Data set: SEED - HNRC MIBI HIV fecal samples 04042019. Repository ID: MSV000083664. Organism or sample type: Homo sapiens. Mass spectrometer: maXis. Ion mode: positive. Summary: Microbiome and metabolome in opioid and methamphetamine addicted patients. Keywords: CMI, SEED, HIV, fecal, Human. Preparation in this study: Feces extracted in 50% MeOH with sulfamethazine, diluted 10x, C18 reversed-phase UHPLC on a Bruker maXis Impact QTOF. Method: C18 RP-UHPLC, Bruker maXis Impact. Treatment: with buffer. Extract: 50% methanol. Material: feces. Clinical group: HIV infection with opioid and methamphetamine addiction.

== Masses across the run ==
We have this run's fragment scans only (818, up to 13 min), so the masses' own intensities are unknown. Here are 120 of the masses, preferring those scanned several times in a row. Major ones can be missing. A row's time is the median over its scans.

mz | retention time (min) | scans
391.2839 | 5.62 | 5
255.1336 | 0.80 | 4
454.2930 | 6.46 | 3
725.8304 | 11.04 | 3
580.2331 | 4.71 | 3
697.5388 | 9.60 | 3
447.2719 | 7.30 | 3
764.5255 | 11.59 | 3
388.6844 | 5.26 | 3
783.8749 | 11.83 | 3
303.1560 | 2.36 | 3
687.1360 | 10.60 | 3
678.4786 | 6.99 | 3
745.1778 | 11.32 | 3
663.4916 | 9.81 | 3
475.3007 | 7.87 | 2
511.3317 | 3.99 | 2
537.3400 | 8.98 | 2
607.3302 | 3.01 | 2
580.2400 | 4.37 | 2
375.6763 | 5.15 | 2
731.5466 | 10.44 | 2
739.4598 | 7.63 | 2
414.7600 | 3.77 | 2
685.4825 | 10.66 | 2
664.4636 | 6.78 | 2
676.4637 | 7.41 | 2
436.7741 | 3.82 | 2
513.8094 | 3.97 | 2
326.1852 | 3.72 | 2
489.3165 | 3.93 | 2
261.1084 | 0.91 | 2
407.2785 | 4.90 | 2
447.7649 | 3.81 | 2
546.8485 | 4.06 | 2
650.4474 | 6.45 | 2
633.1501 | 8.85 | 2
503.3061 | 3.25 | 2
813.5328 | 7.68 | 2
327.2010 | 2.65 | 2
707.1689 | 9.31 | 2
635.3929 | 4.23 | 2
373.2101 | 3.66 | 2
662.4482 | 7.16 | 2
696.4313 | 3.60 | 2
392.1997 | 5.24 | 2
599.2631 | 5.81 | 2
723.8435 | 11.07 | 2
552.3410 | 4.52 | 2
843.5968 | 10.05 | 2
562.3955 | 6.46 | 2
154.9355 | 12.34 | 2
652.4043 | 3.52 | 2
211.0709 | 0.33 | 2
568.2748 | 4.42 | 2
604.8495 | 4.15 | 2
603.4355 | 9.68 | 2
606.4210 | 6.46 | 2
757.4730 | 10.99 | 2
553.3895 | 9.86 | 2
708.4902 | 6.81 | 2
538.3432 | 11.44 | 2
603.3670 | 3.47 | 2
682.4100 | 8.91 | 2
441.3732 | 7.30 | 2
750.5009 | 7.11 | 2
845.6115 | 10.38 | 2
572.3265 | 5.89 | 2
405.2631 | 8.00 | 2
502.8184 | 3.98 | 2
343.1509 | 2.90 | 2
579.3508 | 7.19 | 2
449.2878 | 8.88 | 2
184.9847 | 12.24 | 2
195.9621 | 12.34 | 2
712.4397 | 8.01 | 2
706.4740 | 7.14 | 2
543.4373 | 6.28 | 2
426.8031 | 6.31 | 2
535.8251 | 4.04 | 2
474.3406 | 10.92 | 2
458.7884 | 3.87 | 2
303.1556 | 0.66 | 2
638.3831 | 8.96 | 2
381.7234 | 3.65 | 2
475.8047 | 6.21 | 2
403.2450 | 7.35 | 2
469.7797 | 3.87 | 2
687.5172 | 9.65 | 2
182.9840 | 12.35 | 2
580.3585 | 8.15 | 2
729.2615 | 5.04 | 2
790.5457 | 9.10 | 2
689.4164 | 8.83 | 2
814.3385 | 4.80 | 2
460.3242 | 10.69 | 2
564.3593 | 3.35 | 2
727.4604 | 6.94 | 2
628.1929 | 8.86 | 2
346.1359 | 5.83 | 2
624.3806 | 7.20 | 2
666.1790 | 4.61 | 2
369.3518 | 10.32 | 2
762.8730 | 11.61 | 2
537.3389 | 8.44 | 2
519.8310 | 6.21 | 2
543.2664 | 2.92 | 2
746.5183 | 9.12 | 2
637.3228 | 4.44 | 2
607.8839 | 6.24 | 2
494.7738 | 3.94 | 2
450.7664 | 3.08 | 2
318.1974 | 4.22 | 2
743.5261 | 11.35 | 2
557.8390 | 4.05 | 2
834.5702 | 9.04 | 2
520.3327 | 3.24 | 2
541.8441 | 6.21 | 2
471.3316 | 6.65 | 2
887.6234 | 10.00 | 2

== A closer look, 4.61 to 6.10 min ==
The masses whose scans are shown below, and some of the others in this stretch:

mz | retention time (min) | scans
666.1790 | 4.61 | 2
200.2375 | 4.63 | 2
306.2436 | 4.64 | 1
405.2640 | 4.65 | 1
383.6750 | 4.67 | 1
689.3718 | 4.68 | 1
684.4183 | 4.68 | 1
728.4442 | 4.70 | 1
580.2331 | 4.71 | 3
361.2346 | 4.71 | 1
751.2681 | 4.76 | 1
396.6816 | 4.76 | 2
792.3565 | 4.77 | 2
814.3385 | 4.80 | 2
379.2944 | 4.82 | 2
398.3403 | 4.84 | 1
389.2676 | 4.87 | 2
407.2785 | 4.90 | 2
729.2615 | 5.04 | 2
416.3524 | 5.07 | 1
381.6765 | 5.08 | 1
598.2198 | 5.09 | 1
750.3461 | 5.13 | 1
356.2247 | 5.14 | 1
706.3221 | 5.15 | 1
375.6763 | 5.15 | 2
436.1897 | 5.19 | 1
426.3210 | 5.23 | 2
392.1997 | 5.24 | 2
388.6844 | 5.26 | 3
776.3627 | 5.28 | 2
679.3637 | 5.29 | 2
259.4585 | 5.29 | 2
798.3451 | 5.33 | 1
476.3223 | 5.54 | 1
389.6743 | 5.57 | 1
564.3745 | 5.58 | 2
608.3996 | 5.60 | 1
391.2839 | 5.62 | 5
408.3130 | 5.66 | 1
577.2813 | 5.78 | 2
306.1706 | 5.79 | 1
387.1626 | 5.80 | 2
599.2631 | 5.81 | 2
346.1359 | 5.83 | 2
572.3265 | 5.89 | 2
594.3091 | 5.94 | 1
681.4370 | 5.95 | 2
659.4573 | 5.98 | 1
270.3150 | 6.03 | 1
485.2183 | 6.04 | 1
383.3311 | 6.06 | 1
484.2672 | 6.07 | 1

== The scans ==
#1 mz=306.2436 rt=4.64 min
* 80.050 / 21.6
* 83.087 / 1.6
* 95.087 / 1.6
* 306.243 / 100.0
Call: Best ion formula, uncertain: C19H32NO2+. Estimated probability 0.84.
Peak assignments:
- m/z 80.050 C5H6N+
- m/z 306.243 C19H32NO2+ precursor

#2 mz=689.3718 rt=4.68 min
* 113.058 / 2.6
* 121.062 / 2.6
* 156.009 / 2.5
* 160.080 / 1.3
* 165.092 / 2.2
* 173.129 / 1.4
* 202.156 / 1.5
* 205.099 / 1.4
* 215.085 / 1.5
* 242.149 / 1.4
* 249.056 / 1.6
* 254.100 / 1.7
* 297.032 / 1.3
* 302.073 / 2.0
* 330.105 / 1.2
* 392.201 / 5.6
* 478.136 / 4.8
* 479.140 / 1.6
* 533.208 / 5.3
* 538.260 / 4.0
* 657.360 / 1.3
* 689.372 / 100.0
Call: Ion formula C32H58NaO14+; adduct and structure open. This ion alone may not settle the call.

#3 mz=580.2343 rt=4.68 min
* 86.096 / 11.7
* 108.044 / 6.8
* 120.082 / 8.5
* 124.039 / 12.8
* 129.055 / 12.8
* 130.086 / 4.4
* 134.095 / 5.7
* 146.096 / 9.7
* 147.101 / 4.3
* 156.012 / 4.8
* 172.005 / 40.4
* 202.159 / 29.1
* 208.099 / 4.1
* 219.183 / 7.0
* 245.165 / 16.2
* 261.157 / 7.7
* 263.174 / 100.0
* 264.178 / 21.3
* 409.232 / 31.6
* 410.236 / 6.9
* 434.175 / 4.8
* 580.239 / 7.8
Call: Best ion formula, uncertain: C27H38N3O9S+. Estimated probability 0.58.
Peak assignments:
- m/z 86.096 C5H12N+
- m/z 108.044 C6H6NO+
- m/z 124.039 C6H6NO2+
- m/z 130.086 C6H12NO2+
- m/z 134.095 C9H12N+
- m/z 146.096 C10H12N+
- m/z 172.005 C6H6NO3S+
- m/z 202.159 C14H20N+
- m/z 263.174 C15H23N2O2+
- m/z 409.232 C21H33N2O6+

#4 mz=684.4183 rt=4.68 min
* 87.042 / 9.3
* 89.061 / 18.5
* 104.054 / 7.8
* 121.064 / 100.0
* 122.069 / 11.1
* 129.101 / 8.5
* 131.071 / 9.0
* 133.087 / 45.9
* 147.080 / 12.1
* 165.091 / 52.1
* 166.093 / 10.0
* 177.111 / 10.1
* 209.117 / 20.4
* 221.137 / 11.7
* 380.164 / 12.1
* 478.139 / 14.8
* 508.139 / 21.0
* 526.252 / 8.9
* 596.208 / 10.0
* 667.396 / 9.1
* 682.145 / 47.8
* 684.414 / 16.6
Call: Tentatively OCCOCCOCCOCCOCCOCCOCCOCCOCCOCCOCCOCCOCCOc1ccccc1 (C32H58O14, [M+NH4]+). Estimated probability 0.53. Class: Phenol ethers. This scan alone may not settle the call.
Peak assignments:
- m/z 121.064 C8H9O+
- m/z 147.080 C10H11O+
- m/z 165.091 C10H13O2+
- m/z 177.111 C8H17O4+
- m/z 209.117 C12H17O3+
- m/z 221.137 C10H21O5+
- m/z 684.414 C32H62NO14+ precursor
Ranked candidates for C32H58O14 [M+NH4]+:
- OCCOCCOCCOCCOCCOCCOCCOCCOCCOCCOCCOCCOCCOc1ccccc1 0.53
- not listed 0.47

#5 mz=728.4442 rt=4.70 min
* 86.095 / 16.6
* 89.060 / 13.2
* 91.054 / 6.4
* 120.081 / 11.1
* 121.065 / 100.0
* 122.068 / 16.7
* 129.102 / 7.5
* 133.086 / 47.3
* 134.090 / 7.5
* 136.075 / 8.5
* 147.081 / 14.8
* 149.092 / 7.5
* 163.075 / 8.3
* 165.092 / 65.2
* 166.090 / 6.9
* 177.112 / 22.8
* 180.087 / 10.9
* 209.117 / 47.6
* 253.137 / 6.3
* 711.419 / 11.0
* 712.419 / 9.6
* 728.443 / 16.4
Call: Tentatively OCCOCCOCCOCCOCCOCCOCCOCCOCCOCCOCCOCCOCCOCCOc1ccccc1 (C34H62O15, [M+NH4]+). Estimated probability 0.66.
Peak assignments:
- m/z 89.060 C4H9O2+
- m/z 91.054 C7H7+
- m/z 121.065 C8H9O+
- m/z 133.086 C6H13O3+
- m/z 163.075 C10H11O2+
- m/z 177.112 C8H17O4+
- m/z 180.087 C6H14NO5+
- m/z 209.117 C12H17O3+
- m/z 728.443 C34H66NO15+ precursor
Ranked candidates for C34H62O15 [M+NH4]+:
- OCCOCCOCCOCCOCCOCCOCCOCCOCCOCCOCCOCCOCCOCCOc1ccccc1 0.66
- not listed 0.34

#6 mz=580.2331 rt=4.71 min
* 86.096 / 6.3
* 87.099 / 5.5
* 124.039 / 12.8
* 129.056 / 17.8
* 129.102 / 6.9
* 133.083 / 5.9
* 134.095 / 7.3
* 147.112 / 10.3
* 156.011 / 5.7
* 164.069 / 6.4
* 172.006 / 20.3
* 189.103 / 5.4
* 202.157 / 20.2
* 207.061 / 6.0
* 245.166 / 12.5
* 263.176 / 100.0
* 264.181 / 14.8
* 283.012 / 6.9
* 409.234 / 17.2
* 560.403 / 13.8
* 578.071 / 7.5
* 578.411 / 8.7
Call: Best ion formula, uncertain: C27H38N3O9S+.

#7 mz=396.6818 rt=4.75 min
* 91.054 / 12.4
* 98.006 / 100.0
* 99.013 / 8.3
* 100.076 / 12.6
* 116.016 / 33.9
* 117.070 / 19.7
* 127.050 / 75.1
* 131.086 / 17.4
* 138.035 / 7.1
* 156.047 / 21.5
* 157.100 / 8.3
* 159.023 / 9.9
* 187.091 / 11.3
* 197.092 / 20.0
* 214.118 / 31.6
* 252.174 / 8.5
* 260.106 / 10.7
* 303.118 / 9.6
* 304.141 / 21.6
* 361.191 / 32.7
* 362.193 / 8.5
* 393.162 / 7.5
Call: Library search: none. Formula: undetermined. Fragments with one fitting formula: 157.100 C12H13+, 131.086 C10H11+, 127.050 C5H7N2O2+, 117.070 C9H9+, 100.076 C5H10NO+, 91.054 C7H7+.

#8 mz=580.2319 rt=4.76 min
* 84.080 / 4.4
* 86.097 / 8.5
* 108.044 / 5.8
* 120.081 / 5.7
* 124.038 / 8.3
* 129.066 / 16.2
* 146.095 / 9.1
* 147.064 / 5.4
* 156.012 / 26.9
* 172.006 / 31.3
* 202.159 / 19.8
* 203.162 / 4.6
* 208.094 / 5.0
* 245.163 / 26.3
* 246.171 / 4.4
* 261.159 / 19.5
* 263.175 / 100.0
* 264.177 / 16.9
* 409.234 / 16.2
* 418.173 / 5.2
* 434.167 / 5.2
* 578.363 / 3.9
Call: Best ion formula, uncertain: C27H38N3O9S+. Estimated probability 0.58.
Peak assignments:
- m/z 84.080 C5H10N+
- m/z 108.044 C6H6NO+
- m/z 120.081 C8H10N+
- m/z 129.066 C5H9N2O2+
- m/z 147.064 C6H11O4+
- m/z 156.012 C6H6NO2S+
- m/z 172.006 C6H6NO3S+
- m/z 202.159 C14H20N+
- m/z 245.163 C15H21N2O+
- m/z 261.159 C15H21N2O2+
- m/z 263.175 C15H23N2O2+

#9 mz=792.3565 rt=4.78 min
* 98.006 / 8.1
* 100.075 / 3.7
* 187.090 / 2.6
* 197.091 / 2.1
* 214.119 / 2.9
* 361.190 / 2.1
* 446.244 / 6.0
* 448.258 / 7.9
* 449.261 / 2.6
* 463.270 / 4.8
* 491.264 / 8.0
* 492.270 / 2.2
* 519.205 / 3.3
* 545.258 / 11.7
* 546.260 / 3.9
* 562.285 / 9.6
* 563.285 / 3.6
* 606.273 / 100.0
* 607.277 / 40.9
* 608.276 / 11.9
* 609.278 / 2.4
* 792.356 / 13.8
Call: Tentatively CN(Cc1csc(C(C)(C)O)n1)C(=O)NC(CCN1CCOCC1)C(=O)NC(CCC(Cc1ccccc1)NC(=O)OCc1cncs1)Cc1ccccc1 (C40H53N7O6S2, [M+H]+). Estimated probability 0.60. Class: Carboxylic acids and derivatives.
Peak assignments:
- m/z 98.006 C4H4NS+
- m/z 792.356 C40H54N7O6S2+ precursor
Ranked candidates for C40H53N7O6S2 [M+H]+:
- CN(Cc1csc(C(C)(C)O)n1)C(=O)NC(CCN1CCOCC1)C(=O)NC(CCC(Cc1ccccc1)NC(=O)OCc1cncs1)Cc1ccccc1 0.60
- CC(CO)c1nc(CN(C)C(=O)NC(CCN2CCOCC2)C(=O)NC(CCC(Cc2ccccc2)NC(=O)OCc2cncs2)Cc2ccccc2)cs1 (in silico) 0.04
- not listed 0.36

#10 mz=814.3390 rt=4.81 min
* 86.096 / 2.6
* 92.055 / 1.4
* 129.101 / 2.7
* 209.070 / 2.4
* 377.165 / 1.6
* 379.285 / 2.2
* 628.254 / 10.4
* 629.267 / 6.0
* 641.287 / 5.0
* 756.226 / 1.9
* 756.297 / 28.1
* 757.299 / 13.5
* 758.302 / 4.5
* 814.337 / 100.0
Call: Elutes with scan 9, and together they fit one molecule, C40H53N7O6S2, as [M+H]+ there and [M+Na]+ here. So this ion is probably C40H53N7NaO6S2+.
Peak assignments:
- m/z 86.096 C5H12N+
- m/z 129.101 C6H13N2O+
- m/z 814.337 C40H53N7NaO6S2+ precursor

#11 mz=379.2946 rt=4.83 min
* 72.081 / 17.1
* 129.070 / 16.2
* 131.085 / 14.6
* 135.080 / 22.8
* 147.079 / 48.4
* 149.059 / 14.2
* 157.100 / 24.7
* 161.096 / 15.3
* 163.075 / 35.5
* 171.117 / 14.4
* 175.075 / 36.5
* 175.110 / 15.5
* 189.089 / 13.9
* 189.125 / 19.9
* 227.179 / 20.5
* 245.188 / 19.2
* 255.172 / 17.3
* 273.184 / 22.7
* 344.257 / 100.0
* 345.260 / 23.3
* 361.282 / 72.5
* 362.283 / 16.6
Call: Best ion formula, uncertain: C22H39N2O3+. Estimated probability 0.54.
Peak assignments:
- m/z 72.081 C4H10N+
- m/z 129.070 C10H9+
- m/z 131.085 C10H11+
- m/z 135.080 C9H11O+
- m/z 147.079 C10H11O+
- m/z 149.059 C9H9O2+
- m/z 157.100 C12H13+
- m/z 161.096 C11H13O+
- m/z 163.075 C10H11O2+
- m/z 171.117 C13H15+
- m/z 175.075 C11H11O2+
- m/z 175.110 C12H15O+
- m/z 245.188 C17H25O+
- m/z 344.257 C22H34NO2+ (loss of H2O + NH3)
- m/z 361.282 C22H37N2O2+ (loss of H2O)

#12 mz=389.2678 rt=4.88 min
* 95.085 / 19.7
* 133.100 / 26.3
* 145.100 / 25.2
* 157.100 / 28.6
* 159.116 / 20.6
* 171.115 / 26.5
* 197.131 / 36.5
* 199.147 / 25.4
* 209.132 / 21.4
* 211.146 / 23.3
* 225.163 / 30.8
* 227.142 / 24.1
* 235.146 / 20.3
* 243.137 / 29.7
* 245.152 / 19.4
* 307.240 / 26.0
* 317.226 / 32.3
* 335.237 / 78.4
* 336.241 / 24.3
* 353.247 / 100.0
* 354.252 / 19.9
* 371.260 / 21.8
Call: Ion formula C24H37O4+; adduct and structure open. Estimated probability 1.00. Class: Steroids and steroid derivatives.
Peak assignments:
- m/z 95.085 C7H11+
- m/z 145.100 C11H13+
- m/z 159.116 C12H15+
- m/z 171.115 C13H15+
- m/z 197.131 C15H17+
- m/z 199.147 C15H19+
- m/z 209.132 C16H17+
- m/z 225.163 C17H21+
- m/z 227.142 C16H19O+
- m/z 243.137 C16H19O2+
- m/z 245.152 C16H21O2+
- m/z 307.240 C23H31+
- m/z 317.226 C24H29+
- m/z 335.237 C24H31O+ (loss of 3 H2O)
- m/z 353.247 C24H33O2+ (loss of 2 H2O)

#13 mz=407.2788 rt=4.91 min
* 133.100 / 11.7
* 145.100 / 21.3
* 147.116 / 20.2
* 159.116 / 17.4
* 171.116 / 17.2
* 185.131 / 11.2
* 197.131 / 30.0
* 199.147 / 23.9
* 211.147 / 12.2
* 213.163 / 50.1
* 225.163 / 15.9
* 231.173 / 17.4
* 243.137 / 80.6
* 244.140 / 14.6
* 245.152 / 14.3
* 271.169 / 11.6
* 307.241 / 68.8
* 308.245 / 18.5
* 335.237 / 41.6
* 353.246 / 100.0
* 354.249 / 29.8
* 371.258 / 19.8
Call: Level 2: 3-alpha-7-beta-12-keto | C24H38O5 | [M+H]+ | CC(CCC(=O)O)C1CCC2C3C(O)CC4CC(O)CCC4(C)C3CC(=O)C12C Isomers are not excluded.
Peak assignments:
- m/z 133.100 C10H13+
- m/z 145.100 C11H13+
- m/z 147.116 C11H15+
- m/z 159.116 C12H15+
- m/z 171.116 C13H15+
- m/z 185.131 C14H17+
- m/z 197.131 C15H17+
- m/z 199.147 C15H19+
- m/z 211.147 C16H19+
- m/z 213.163 C16H21+
- m/z 231.173 C16H23O+
- m/z 245.152 C16H21O2+
- m/z 307.241 C23H31+
- m/z 335.237 C24H31O+
- m/z 353.246 C24H33O2+ (loss of 3 H2O)
- m/z 371.258 C24H35O3+ (loss of 2 H2O)

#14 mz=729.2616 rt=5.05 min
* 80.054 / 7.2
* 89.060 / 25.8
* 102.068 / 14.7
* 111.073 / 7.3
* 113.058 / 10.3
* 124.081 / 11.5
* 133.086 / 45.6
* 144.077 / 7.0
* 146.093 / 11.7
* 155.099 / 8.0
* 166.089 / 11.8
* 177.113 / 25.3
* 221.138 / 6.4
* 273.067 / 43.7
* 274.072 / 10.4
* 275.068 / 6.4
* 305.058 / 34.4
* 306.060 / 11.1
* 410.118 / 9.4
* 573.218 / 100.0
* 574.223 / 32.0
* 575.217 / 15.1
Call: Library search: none. Formula: undetermined. Fragments with one fitting formula: 133.086 C6H13O3+, 89.060 C4H9O2+.

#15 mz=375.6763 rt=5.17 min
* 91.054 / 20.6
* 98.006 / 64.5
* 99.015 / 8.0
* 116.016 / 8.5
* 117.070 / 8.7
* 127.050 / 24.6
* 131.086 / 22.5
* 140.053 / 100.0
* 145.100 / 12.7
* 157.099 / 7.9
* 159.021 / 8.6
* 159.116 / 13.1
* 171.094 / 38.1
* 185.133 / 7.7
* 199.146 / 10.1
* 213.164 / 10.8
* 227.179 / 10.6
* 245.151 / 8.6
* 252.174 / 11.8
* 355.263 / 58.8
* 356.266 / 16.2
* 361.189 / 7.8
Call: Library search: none. Formula: undetermined. Fragments with one fitting formula: 159.116 C12H15+, 145.100 C11H13+, 131.086 C10H11+, 127.050 C5H7N2O2+, 117.070 C9H9+, 91.054 C7H7+.

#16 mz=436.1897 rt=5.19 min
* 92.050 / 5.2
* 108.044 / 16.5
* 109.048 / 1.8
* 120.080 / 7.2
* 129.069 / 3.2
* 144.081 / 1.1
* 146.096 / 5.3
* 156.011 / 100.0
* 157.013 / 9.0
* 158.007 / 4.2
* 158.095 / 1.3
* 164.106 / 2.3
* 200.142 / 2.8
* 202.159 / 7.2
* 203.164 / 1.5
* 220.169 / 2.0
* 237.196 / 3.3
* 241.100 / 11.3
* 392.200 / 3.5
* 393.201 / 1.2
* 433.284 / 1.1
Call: Likely CC(C)CN(CC(O)C(Cc1ccccc1)NC(=O)O)S(=O)(=O)c1ccc(N)cc1 (C21H29N3O5S, [M+H]+). Estimated probability 0.74. Class: Benzene and substituted derivatives.
Peak assignments:
- m/z 92.050 C6H6N+ (piece *c1ccc(N)cc1)
- m/z 108.044 C6H6NO+
- m/z 120.080 C8H10N+
- m/z 146.096 C10H12N+
- m/z 156.011 C6H6NO2S+ (piece *S(=O)(=O)c1ccc(N)cc1)
- m/z 158.007 C5H4NO5+
- m/z 202.159 C14H20N+
Ranked candidates for C21H29N3O5S [M+H]+:
- CC(C)CN(CC(O)C(Cc1ccccc1)NC(=O)O)S(=O)(=O)c1ccc(N)cc1 0.74
- not listed 0.26

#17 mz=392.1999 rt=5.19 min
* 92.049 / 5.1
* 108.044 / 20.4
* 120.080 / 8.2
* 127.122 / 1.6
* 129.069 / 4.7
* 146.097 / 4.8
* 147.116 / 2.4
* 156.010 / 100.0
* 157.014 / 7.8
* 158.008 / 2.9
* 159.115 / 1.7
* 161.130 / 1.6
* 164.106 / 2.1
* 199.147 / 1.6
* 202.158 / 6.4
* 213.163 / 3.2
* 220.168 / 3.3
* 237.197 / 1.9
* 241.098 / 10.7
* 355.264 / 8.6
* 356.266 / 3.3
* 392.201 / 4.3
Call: [M+H]+ of C20H29N3O3S; a weak lead is CC(C)CN(CC(O)C(N)Cc1ccccc1)S(=O)(=O)c1ccc(N)cc1 or something close to it. Estimated probability 0.53. Class: Benzene and substituted derivatives.
Peak assignments:
- m/z 92.049 C6H6N+
- m/z 108.044 C6H6NO+
- m/z 120.080 C8H10N+
- m/z 129.069 C10H9+
- m/z 156.010 C6H6NO2S+
- m/z 202.158 C14H20N+
- m/z 392.201 C20H30N3O3S+ precursor
Ranked candidates for C20H29N3O3S [M+H]+:
- CC(C)CN(CC(O)C(N)Cc1ccccc1)S(=O)(=O)c1ccc(N)cc1 0.42
- not listed 0.58

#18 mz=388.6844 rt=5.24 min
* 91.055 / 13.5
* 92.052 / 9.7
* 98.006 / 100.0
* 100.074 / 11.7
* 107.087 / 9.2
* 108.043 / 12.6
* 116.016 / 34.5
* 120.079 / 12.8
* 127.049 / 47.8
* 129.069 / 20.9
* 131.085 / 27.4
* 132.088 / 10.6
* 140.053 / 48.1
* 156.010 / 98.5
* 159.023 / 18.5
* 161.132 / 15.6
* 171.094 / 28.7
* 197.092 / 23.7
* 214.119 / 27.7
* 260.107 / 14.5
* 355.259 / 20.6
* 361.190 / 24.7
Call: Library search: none. Formula: undetermined. Fragments with one fitting formula: 161.132 C12H17+, 131.085 C10H11+, 129.069 C10H9+, 127.049 C5H7N2O2+, 91.055 C7H7+.

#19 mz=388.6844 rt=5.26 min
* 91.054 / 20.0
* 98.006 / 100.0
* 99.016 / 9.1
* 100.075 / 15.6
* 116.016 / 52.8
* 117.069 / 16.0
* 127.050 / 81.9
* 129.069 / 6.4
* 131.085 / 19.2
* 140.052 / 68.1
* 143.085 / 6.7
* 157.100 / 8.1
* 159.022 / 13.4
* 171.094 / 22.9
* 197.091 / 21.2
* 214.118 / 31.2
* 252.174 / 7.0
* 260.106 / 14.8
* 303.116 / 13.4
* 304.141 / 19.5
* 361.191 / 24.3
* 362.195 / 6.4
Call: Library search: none. Formula: undetermined. Fragments with one fitting formula: 157.100 C12H13+, 143.085 C11H11+, 131.085 C10H11+, 129.069 C10H9+, 127.050 C5H7N2O2+, 117.069 C9H9+, 100.075 C5H10NO+, 91.054 C7H7+.

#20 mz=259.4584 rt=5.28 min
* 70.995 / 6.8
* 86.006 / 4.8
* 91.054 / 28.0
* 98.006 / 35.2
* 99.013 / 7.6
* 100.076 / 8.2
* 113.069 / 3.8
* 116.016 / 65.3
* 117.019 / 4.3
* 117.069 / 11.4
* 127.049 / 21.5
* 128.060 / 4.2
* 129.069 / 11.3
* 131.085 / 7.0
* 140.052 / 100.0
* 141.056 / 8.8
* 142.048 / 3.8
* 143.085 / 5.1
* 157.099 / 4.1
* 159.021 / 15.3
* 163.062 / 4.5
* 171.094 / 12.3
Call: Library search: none. Formula: undetermined.

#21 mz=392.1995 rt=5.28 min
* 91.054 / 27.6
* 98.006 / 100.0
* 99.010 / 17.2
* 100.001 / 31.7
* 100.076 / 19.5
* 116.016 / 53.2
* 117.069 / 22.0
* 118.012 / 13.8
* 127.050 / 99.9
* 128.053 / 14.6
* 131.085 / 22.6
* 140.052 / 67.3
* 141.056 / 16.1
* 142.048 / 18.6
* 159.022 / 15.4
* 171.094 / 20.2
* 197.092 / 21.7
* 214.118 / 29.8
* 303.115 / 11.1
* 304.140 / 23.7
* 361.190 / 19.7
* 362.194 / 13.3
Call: Tentatively CC(C)CN(CC(O)C(N)Cc1ccccc1)S(=O)(=O)c1ccc(N)cc1 (C20H29N3O3S, [M+H]+). Estimated probability 0.63. Class: Benzene and substituted derivatives. This scan alone may not settle the call.
Peak assignments:
- m/z 91.054 C7H7+
- m/z 98.006 C4H4NS+
- m/z 100.076 C5H10NO+
- m/z 116.016 C4H6NOS+
- m/z 117.069 C9H9+
- m/z 127.050 C5H7N2O2+
- m/z 131.085 C10H11+
- m/z 140.052 C7H10NS+
- m/z 171.094 C8H15N2S+
- m/z 197.092 C9H13N2O3+
- m/z 214.118 C9H16N3O3+
- m/z 303.115 C16H19N2O2S+ (loss of C4H11NO)
Ranked candidates for C20H29N3O3S [M+H]+:
- CC(C)CN(CC(O)C(N)Cc1ccccc1)S(=O)(=O)c1ccc(N)cc1 0.63
- not listed 0.37

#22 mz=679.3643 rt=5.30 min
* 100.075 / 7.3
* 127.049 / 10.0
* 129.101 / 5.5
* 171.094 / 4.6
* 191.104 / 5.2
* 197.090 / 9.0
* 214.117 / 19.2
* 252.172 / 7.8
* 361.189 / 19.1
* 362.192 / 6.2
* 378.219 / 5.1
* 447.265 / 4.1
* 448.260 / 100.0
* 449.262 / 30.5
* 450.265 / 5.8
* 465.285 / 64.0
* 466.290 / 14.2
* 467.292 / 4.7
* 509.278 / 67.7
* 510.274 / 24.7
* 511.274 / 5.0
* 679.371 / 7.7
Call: [M+H]+ of C36H50N6O5S; a weak lead is CC(C)c1nc(CN(C)C(=O)NC(CCN2CCOCC2)C(=O)NC(CCC(Cc2ccccc2)NC(=O)O)Cc2ccccc2)cs1 or something close to it. Estimated probability 0.52. Class: Carboxylic acids and derivatives.
Peak assignments:
- m/z 100.075 C5H10NO+
- m/z 171.094 C8H15N2S+
- m/z 191.104 C8H11N6+
- m/z 214.117 C7H14N6O2+•
- m/z 252.172 C10H26N3O2S+
Ranked candidates for C36H50N6O5S [M+H]+:
- CC(C)c1nc(CN(C)C(=O)NC(CCN2CCOCC2)C(=O)NC(CCC(Cc2ccccc2)NC(=O)O)Cc2ccccc2)cs1 0.39
- not listed 0.61

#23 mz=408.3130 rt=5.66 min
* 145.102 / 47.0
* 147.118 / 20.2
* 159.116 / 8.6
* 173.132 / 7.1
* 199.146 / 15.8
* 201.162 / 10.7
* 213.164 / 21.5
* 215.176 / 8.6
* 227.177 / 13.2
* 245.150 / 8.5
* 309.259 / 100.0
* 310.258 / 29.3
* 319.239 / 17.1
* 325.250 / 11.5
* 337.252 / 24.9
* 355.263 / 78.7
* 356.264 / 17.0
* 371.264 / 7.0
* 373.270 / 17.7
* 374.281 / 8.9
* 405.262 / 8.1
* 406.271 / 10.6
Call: Best ion formula, uncertain: C24H42NO4+. This scan alone may not settle the call.

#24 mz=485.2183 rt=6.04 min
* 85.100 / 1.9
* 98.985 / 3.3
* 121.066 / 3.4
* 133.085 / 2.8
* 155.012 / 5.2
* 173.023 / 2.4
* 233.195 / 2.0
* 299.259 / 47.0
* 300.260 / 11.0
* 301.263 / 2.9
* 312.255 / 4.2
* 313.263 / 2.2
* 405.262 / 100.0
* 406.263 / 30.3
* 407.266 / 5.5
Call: Best ion formula, uncertain: C22H38NaO8S+. Estimated probability 0.73.
Peak assignments:
- m/z 405.262 C22H38NaO5+ (loss of SO3)

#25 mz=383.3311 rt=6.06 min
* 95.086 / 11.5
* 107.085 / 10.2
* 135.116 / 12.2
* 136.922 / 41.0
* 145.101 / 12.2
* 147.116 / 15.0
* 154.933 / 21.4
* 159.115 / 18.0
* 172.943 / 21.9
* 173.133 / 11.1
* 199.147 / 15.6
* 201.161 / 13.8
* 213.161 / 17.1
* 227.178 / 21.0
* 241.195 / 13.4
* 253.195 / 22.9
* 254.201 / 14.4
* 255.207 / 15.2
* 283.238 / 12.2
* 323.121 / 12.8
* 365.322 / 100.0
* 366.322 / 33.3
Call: Ion formula C27H43O+; adduct and structure open.

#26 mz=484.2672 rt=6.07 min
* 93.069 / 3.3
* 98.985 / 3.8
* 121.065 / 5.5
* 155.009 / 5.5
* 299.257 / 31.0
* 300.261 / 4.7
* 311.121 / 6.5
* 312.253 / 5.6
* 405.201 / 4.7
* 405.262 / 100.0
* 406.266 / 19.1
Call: Likely the lipid LPS 15:0 (C21H42NO9P, [M+H]+). Estimated probability 0.84.
Peak assignments:
- m/z 121.065 C8H9O+
- m/z 155.009 C3H8O5P+
- m/z 299.257 C18H35O3+
- m/z 312.253 C18H34NO3+
- m/z 405.201 C19H34O7P+

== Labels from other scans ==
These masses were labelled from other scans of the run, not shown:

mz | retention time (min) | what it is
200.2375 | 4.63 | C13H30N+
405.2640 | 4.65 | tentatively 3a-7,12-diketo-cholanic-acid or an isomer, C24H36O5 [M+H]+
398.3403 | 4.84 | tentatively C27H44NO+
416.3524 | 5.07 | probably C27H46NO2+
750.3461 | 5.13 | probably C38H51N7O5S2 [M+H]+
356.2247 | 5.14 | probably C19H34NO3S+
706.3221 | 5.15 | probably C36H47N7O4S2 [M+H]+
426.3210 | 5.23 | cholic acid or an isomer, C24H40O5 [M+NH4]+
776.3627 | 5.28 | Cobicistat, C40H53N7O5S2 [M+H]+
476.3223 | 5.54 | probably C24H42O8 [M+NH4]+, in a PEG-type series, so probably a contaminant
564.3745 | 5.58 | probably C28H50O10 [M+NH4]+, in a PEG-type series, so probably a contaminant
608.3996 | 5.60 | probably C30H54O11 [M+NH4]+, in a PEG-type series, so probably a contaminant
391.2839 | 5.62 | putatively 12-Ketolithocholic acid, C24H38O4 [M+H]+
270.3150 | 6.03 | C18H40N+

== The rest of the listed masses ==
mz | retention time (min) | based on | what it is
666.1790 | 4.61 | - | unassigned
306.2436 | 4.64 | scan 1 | tentatively C19H32NO2+
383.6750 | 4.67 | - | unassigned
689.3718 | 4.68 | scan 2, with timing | probably [M+Na]+ of the molecule that gives 684.4183 (C32H58O14), usually a lab contaminant
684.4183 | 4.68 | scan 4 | tentatively OCCOCCOCCOCCOCCOCCOCCOCCOCCOCCOCCOCCOCCOc1ccccc1, C32H58O14 [M+NH4]+, usually a lab contaminant
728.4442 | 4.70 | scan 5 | tentatively OCCOCCOCCOCCOCCOCCOCCOCCOCCOCCOCCOCCOCCOCCOc1ccccc1, C34H62O15 [M+NH4]+, usually a lab contaminant
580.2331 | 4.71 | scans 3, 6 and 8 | tentatively C27H38N3O9S+
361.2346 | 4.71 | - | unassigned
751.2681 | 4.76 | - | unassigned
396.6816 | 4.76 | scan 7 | unassigned
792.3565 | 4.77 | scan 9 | tentatively CN(Cc1csc(C(C)(C)O)n1)C(=O)NC(CCN1CCOCC1)C(=O)NC(CCC(Cc1ccccc1)NC(=O)OCc1cncs1)Cc1ccccc1, C40H53N7O6S2 [M+H]+
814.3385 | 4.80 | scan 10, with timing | probably [M+Na]+ of the molecule that gives 792.3565 (C40H53N7O6S2)
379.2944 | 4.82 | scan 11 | tentatively C22H39N2O3+
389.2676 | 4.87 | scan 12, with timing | probably [M+H-H2O]+ of the molecule that gives 407.2785 (putatively 3-alpha-7-beta-12-keto)
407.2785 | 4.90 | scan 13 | putatively 3-alpha-7-beta-12-keto, C24H38O5 [M+H]+
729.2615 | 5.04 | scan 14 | unassigned
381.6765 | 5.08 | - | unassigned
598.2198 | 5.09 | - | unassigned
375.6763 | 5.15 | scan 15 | unassigned
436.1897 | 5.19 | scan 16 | likely CC(C)CN(CC(O)C(Cc1ccccc1)NC(=O)O)S(=O)(=O)c1ccc(N)cc1, C21H29N3O5S [M+H]+
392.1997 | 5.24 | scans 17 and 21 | tentatively CC(C)CN(CC(O)C(N)Cc1ccccc1)S(=O)(=O)c1ccc(N)cc1 or an isomer, C20H29N3O3S [M+H]+
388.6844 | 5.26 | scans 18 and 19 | unassigned
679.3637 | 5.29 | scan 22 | tentatively CC(C)c1nc(CN(C)C(=O)NC(CCN2CCOCC2)C(=O)NC(CCC(Cc2ccccc2)NC(=O)O)Cc2ccccc2)cs1 or an isomer, C36H50N6O5S [M+H]+
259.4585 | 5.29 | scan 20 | unassigned
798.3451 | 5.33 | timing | probably [M+Na]+ of the molecule that gives 776.3627 (Cobicistat)
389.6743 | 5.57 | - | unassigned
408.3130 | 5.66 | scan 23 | tentatively C24H42NO4+
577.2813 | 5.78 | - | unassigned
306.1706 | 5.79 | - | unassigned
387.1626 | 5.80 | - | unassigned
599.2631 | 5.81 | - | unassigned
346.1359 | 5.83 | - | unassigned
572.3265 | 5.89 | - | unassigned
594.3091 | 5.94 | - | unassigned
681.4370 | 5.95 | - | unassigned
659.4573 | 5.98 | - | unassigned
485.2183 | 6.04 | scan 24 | tentatively C22H38NaO8S+
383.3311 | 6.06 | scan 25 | probably C27H43O+
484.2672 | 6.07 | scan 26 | likely LPS 15:0, C21H42NO9P [M+H]+

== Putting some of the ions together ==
- At 4.68 min, 2 masses probably come from one molecule, tentatively OCCOCCOCCOCCOCCOCCOCCOCCOCCOCCOCCOCCOCCOc1ccccc1 (C32H58O14), usually a lab contaminant: 684.4183 [M+NH4]+ and 689.3718 [M+Na]+.
- At 4.77 min, 2 masses probably come from one molecule, tentatively CN(Cc1csc(C(C)(C)O)n1)C(=O)NC(CCN1CCOCC1)C(=O)NC(CCC(Cc1ccccc1)NC(=O)OCc1cncs1)Cc1ccccc1 (C40H53N7O6S2): 792.3565 [M+H]+ and 814.3385 [M+Na]+.
- At 4.90 min, 2 masses probably come from one molecule, putatively 3-alpha-7-beta-12-keto (C24H38O5): 407.2785 [M+H]+ and 389.2676 [M+H-H2O]+.
- At 5.28 min, 2 masses probably come from one molecule, Cobicistat (C40H53N7O5S2): 776.3627 [M+H]+ and 798.3451 [M+Na]+.